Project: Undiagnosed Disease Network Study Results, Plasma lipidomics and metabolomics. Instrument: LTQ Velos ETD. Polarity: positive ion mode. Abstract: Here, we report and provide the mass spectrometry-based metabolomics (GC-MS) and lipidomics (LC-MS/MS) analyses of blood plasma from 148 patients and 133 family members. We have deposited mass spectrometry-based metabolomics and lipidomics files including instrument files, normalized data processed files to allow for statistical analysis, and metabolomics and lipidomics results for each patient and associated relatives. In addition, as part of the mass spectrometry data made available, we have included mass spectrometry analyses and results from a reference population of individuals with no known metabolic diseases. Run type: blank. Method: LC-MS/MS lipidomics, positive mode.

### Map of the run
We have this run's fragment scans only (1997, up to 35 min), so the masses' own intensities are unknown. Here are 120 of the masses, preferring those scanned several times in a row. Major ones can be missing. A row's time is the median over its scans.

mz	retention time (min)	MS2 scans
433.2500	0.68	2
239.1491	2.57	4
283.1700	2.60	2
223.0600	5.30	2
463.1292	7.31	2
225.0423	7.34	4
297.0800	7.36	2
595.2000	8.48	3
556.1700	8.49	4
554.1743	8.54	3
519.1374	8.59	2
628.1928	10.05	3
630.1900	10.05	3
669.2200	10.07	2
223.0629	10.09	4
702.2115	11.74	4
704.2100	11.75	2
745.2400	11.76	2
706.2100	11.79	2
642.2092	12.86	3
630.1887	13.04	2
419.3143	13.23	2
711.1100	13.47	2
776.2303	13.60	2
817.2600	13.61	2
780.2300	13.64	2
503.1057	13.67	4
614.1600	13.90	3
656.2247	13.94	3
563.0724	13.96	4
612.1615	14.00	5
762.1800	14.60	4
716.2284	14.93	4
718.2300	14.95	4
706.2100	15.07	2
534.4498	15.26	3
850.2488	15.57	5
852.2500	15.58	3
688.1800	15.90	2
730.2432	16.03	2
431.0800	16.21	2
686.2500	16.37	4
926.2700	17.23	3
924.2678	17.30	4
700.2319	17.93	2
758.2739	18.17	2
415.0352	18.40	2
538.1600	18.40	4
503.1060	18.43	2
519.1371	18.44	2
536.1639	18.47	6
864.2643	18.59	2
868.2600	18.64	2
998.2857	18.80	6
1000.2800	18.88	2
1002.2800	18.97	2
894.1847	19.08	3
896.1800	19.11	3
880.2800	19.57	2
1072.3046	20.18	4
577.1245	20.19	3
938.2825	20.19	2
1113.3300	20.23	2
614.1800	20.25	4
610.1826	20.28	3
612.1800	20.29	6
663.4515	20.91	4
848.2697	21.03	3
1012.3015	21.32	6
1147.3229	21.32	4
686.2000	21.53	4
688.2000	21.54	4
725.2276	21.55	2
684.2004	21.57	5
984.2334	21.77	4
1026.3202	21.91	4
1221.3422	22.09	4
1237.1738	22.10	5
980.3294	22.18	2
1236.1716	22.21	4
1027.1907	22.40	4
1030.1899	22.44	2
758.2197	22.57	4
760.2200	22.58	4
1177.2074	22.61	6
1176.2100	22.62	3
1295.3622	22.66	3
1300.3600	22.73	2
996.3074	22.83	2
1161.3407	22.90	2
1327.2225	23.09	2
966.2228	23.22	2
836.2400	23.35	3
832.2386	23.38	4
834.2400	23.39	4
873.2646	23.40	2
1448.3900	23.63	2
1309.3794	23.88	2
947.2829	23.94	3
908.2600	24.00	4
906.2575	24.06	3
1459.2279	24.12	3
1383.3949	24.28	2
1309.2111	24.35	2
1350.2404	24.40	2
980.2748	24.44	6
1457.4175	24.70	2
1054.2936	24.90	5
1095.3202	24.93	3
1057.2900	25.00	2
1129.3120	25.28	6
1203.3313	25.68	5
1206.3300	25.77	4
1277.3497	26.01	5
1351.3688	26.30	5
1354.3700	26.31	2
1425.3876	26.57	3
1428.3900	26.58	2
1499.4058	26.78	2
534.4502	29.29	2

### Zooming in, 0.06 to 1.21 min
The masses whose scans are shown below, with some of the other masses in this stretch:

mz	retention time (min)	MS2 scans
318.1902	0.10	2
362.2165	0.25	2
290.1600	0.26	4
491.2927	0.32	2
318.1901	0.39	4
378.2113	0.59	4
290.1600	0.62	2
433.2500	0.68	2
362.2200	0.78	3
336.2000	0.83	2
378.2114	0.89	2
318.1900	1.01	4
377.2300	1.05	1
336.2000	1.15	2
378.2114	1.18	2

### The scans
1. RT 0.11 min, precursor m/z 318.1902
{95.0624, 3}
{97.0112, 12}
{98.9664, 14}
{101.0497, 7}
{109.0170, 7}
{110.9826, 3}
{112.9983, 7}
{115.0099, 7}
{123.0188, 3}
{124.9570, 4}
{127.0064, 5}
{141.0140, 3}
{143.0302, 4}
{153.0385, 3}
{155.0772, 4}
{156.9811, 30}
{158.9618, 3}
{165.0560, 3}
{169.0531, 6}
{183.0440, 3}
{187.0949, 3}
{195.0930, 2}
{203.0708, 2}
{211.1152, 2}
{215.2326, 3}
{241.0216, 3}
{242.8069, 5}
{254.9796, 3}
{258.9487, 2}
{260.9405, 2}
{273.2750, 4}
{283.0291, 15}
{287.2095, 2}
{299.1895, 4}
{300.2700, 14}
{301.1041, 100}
Composition C15H28NO6+; not identified further. This scan alone may not settle the call. Much of the strong signal is not assigned to this ion.

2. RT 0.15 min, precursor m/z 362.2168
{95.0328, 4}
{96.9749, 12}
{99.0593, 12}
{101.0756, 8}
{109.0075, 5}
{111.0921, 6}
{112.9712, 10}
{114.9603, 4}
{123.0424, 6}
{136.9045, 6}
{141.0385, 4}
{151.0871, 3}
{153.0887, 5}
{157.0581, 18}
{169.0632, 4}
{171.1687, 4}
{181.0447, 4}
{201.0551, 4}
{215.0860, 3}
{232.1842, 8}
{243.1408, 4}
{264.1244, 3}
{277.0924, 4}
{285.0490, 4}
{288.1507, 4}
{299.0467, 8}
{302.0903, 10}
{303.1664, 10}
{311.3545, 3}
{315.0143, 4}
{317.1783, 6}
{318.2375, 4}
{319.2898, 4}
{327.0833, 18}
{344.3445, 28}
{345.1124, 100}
Composition C17H32NO7+; not identified further. This scan alone may not settle the call. Much of the strong signal is not assigned to this ion.

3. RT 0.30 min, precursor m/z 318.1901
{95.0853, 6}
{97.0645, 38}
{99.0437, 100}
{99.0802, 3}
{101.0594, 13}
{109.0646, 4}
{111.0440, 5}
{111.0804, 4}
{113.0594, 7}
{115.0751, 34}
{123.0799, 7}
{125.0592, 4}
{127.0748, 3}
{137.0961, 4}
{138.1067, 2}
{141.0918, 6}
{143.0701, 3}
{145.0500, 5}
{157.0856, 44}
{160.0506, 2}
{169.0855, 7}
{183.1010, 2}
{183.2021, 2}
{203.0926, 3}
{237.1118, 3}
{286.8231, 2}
Likely formula C15H24O6 ([M+NH4]+, ion C15H28NO6+). Confidence 0.87.
Structure candidates for C15H24O6 [M+NH4]+, most likely first: CC=COC1C(C2COC(C)(C)O2)OC2OC(C)(C)OC21, p=11%; something else, p=89%
Peaks: 169.0855 C9H13O3+ loss of C6H15NO3; 157.0856 C8H13O3+ loss of C7H15NO3; 145.0500 C6H9O4+ loss of C9H19NO2; 141.0918 C8H13O2+ loss of C7H15NO4; 137.0961 C9H13O+ loss of C6H15NO5; 123.0799 C8H11O+ loss of C7H17NO5; 115.0751 C6H11O2+; 113.0594 C6H9O2+; 111.0440 C6H7O2+; 101.0594 C5H9O2+; 99.0437 C5H7O2+; 97.0645 C6H9O+; 95.0853 C7H11+

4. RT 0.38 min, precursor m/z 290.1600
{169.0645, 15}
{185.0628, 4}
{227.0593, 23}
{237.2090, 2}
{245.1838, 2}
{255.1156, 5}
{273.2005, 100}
Composition C13H24NO6+; not identified further. This scan alone may not settle the call. Much of the strong signal is not assigned to this ion.

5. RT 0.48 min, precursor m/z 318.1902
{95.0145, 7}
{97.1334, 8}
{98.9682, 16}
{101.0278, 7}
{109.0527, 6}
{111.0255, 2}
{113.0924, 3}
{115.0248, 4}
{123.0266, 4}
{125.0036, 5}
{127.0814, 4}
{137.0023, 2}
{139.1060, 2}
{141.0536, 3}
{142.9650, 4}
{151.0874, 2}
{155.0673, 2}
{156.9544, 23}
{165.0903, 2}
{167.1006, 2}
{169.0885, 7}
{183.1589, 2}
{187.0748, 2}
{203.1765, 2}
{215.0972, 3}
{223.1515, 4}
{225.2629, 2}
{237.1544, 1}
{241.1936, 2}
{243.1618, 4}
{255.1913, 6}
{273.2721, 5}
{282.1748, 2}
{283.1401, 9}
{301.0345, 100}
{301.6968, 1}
Composition C15H28NO6+; not identified further. This scan alone may not settle the call. Much of the strong signal is not assigned to this ion.

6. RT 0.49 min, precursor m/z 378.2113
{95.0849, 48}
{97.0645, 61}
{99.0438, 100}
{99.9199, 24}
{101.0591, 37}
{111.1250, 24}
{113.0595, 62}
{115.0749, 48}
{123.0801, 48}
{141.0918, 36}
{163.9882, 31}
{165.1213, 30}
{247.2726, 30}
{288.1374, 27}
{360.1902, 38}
Best ion formula, uncertain: C17H32NO8+. This scan alone may not settle the call. Confidence 0.65.
Peaks: 288.1374 C17H20O4+•; 141.0918 C8H13O2+; 123.0801 C8H11O+; 115.0749 C6H11O2+; 113.0595 C6H9O2+; 101.0591 C5H9O2+; 99.0438 C5H7O2+; 97.0645 C6H9O+; 95.0849 C7H11+

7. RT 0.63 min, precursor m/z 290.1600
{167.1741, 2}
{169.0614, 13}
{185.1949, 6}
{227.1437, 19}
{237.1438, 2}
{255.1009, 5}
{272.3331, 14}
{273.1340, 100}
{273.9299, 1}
Likely formula C13H20O6 ([M+NH4]+, ion C13H24NO6+). This scan alone may not settle the call. Confidence 0.86.
Structure candidates for C13H20O6 [M+NH4]+, most likely first: 6,8-dioxotridecanedioic acid, O=C(O)CCCCC(=O)CC(=O)CCCCC(=O)O, p=4%; CCC1CC(=O)OC(C)CC(=O)OC(C)CC(=O)O1, p=3%; CC(C)(CC(=O)CC(=O)CC(C)(C)C(=O)O)C(=O)O (in silico), p=3%; something else, p=90%
Peaks: 273.1340 C13H21O6+ loss of NH3

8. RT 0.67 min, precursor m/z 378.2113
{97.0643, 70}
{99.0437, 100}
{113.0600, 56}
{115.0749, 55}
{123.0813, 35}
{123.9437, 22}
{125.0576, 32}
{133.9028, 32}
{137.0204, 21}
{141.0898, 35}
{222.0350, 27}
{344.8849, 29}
Best ion formula, uncertain: C17H32NO8+. This scan alone may not settle the call. Confidence 0.70.
Peaks: 141.0898 C8H13O2+; 123.0813 C8H11O+; 115.0749 C6H11O2+; 113.0600 C6H9O2+; 99.0437 C5H7O2+; 97.0643 C6H9O+

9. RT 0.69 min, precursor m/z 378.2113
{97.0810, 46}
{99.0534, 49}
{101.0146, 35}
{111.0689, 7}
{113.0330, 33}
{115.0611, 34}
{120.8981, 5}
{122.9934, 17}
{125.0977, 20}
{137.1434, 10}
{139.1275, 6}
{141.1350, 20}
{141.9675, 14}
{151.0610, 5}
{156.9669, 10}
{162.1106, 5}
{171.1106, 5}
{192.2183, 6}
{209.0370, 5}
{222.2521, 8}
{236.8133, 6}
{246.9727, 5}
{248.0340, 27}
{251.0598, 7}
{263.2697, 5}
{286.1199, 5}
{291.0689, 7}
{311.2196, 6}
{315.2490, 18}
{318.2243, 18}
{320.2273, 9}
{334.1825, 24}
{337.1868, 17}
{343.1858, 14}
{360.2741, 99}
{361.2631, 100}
Best ion formula, uncertain: C17H32NO8+. This scan alone may not settle the call. Much of the strong signal is not assigned to this ion.

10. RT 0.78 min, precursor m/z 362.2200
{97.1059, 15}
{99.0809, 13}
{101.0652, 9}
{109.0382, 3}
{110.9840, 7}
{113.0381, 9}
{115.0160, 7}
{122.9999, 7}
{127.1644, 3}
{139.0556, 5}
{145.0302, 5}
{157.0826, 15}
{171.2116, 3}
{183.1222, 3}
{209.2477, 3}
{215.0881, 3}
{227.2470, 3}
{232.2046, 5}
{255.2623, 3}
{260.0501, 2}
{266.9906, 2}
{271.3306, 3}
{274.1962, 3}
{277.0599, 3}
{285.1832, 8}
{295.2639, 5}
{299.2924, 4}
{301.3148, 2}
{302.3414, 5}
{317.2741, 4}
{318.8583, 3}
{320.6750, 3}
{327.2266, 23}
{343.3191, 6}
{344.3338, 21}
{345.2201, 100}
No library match. Formula: undetermined. Fragments with one fitting formula: 113.0381 C9H5+, 99.0809 C6H11O+.

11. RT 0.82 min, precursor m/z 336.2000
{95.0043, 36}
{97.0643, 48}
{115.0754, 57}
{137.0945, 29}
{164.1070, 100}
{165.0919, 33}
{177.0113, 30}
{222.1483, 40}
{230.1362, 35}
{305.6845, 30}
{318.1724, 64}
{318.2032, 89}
Best ion formula, uncertain: C15H30NO7+. This ion alone may not settle the call.

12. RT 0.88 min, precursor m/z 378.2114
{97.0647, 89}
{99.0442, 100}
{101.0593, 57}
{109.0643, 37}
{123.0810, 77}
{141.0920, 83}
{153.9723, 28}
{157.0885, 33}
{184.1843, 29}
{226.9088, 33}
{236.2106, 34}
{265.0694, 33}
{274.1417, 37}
Best ion formula, uncertain: C17H32NO8+. The call may need more than this one scan. Confidence 0.65.
Peaks: 157.0885 C11H11N+•; 141.0920 C8H13O2+; 123.0810 C8H11O+; 109.0643 C7H9O+; 101.0593 C5H9O2+; 99.0442 C5H7O2+; 97.0647 C6H9O+

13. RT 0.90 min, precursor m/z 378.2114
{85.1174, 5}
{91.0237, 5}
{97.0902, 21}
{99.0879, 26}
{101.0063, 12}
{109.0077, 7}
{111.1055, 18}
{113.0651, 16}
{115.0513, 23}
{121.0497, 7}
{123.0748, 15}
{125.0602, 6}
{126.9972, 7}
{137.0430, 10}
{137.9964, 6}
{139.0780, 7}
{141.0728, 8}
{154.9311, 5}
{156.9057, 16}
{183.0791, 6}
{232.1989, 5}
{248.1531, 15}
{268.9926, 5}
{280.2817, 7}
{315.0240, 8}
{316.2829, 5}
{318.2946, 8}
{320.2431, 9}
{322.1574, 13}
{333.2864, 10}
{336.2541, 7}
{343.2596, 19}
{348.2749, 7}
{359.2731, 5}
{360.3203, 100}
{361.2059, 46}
Best ion formula, uncertain: C17H32NO8+. This scan alone may not settle the call. Much of the strong signal is not assigned to this ion.

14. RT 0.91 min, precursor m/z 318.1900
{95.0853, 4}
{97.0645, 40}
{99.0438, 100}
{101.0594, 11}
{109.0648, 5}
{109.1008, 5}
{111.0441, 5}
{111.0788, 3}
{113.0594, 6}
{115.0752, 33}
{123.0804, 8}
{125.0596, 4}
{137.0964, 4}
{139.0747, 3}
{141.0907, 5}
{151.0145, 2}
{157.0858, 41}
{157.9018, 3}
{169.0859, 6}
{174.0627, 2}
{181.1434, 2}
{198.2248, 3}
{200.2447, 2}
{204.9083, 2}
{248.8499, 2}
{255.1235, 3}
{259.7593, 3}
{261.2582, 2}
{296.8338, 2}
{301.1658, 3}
Likely formula C15H24O6 ([M+NH4]+, ion C15H28NO6+). Confidence 0.87.
Structure candidates for C15H24O6 [M+NH4]+, most likely first: CC=COC1C(C2COC(C)(C)O2)OC2OC(C)(C)OC21, p=11%; something else, p=89%
Peaks: 169.0859 C9H13O3+ loss of C6H15NO3; 157.0858 C8H13O3+ loss of C7H15NO3; 141.0907 C8H13O2+ loss of C7H15NO4; 137.0964 C9H13O+ loss of C6H15NO5; 123.0804 C8H11O+ loss of C7H17NO5; 115.0752 C6H11O2+; 113.0594 C6H9O2+; 111.0441 C6H7O2+; 109.1008 C8H13+; 109.0648 C7H9O+; 101.0594 C5H9O2+; 99.0438 C5H7O2+; 97.0645 C6H9O+; 95.0853 C7H11+

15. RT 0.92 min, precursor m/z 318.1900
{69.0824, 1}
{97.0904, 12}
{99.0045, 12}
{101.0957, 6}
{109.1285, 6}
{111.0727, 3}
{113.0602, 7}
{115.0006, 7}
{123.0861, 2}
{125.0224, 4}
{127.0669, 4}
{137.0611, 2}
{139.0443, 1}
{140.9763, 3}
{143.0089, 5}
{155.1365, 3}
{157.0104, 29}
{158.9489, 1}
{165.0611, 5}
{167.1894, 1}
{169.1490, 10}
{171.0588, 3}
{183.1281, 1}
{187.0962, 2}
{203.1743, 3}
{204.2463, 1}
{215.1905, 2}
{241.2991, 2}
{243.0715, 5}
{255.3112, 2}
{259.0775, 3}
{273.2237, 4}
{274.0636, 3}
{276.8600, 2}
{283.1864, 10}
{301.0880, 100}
Composition C15H28NO6+; not identified further. This scan alone may not settle the call. Much of the strong signal is not assigned to this ion.

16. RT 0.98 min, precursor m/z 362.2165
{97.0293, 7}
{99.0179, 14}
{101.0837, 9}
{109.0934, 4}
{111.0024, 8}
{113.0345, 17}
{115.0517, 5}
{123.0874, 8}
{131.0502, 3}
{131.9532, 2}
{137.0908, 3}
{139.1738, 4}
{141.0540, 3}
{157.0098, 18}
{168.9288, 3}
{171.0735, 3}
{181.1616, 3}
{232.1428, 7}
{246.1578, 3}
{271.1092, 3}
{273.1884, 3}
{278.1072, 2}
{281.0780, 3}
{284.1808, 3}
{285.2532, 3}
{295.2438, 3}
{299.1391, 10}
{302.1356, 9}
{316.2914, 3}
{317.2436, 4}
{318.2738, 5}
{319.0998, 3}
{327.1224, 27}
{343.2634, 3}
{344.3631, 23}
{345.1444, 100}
Composition C17H32NO7+; not identified further. This scan alone may not settle the call. Much of the strong signal is not assigned to this ion.

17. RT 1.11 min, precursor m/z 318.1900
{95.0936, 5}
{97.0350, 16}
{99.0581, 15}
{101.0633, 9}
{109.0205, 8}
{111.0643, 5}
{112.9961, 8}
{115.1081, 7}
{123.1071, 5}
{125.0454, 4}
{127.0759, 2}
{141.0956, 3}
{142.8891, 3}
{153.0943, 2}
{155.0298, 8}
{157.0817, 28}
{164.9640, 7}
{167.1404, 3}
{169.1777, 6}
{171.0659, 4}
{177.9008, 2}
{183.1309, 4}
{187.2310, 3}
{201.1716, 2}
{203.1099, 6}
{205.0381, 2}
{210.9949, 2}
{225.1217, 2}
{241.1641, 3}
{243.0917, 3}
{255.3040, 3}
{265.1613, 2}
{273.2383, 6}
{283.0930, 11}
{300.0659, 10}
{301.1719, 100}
Composition C15H28NO6+; not identified further. This scan alone may not settle the call. Much of the strong signal is not assigned to this ion.

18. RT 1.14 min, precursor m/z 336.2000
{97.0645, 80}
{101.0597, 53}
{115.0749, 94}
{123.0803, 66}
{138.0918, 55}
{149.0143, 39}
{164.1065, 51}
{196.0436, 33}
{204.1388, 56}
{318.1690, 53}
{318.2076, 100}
Best ion formula, uncertain: C15H30NO7+. This ion alone may not settle the call. Confidence 0.59.
Peaks: 204.1388 C13H18NO+; 164.1065 C10H14NO+; 138.0918 C8H12NO+; 123.0803 C8H11O+; 115.0749 C6H11O2+; 101.0597 C5H9O2+; 97.0645 C6H9O+

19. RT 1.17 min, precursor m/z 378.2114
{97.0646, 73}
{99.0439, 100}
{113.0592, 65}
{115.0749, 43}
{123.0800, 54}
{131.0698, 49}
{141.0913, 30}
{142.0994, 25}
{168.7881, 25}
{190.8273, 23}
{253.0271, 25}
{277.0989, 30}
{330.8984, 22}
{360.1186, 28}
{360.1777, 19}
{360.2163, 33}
Likely formula C17H28O8 ([M+NH4]+, ion C17H32NO8+). This scan alone may not settle the call. Confidence 0.83.
Structure candidates for C17H28O8 [M+NH4]+, most likely first: C(OCC(COCC1CO1)(COCC1CO1)COCC1CO1)C1CO1, p=30%; CCC(=O)OCC(COC(=O)CC)(COC(=O)CC)COC(=O)CC, p=4%; something else, p=66%
Peaks: 360.1777 C17H28O8+•; 141.0913 C8H13O2+; 131.0698 C6H11O3+; 123.0800 C8H11O+; 115.0749 C6H11O2+; 113.0592 C6H9O2+; 99.0439 C5H7O2+; 97.0646 C6H9O+

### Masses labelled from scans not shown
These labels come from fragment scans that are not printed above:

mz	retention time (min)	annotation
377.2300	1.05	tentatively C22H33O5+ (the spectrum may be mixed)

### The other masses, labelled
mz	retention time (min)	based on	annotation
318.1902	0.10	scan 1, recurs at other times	probably C15H28NO6+ (the spectrum may be mixed) (perhaps background, or a peak's tail)
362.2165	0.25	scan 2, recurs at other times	probably C17H32NO7+ (the spectrum may be mixed) (perhaps background, or a peak's tail)
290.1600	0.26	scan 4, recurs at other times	probably C13H24NO6+ (the spectrum may be mixed) (perhaps background, or a peak's tail)
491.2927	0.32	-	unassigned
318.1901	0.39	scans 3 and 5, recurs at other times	probably C15H24O6 [M+NH4]+ (perhaps background, or a peak's tail)
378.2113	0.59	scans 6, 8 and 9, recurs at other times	tentatively C17H32NO8+ (perhaps background, or a peak's tail)
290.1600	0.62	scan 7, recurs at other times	probably C13H20O6 [M+NH4]+ (perhaps background, or a peak's tail)
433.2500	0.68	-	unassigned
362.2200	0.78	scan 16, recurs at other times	probably C17H32NO7+ (the spectrum may be mixed) (perhaps background, or a peak's tail)
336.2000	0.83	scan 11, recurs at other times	tentatively C15H30NO7+ (perhaps background, or a peak's tail)
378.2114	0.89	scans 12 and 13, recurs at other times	tentatively C17H32NO8+ (perhaps background, or a peak's tail)
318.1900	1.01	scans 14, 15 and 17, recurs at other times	probably C15H24O6 [M+NH4]+ (perhaps background, or a peak's tail)
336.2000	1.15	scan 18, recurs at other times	tentatively C15H30NO7+ (perhaps background, or a peak's tail)
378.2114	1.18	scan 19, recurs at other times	probably C17H28O8 [M+NH4]+ (perhaps background, or a peak's tail)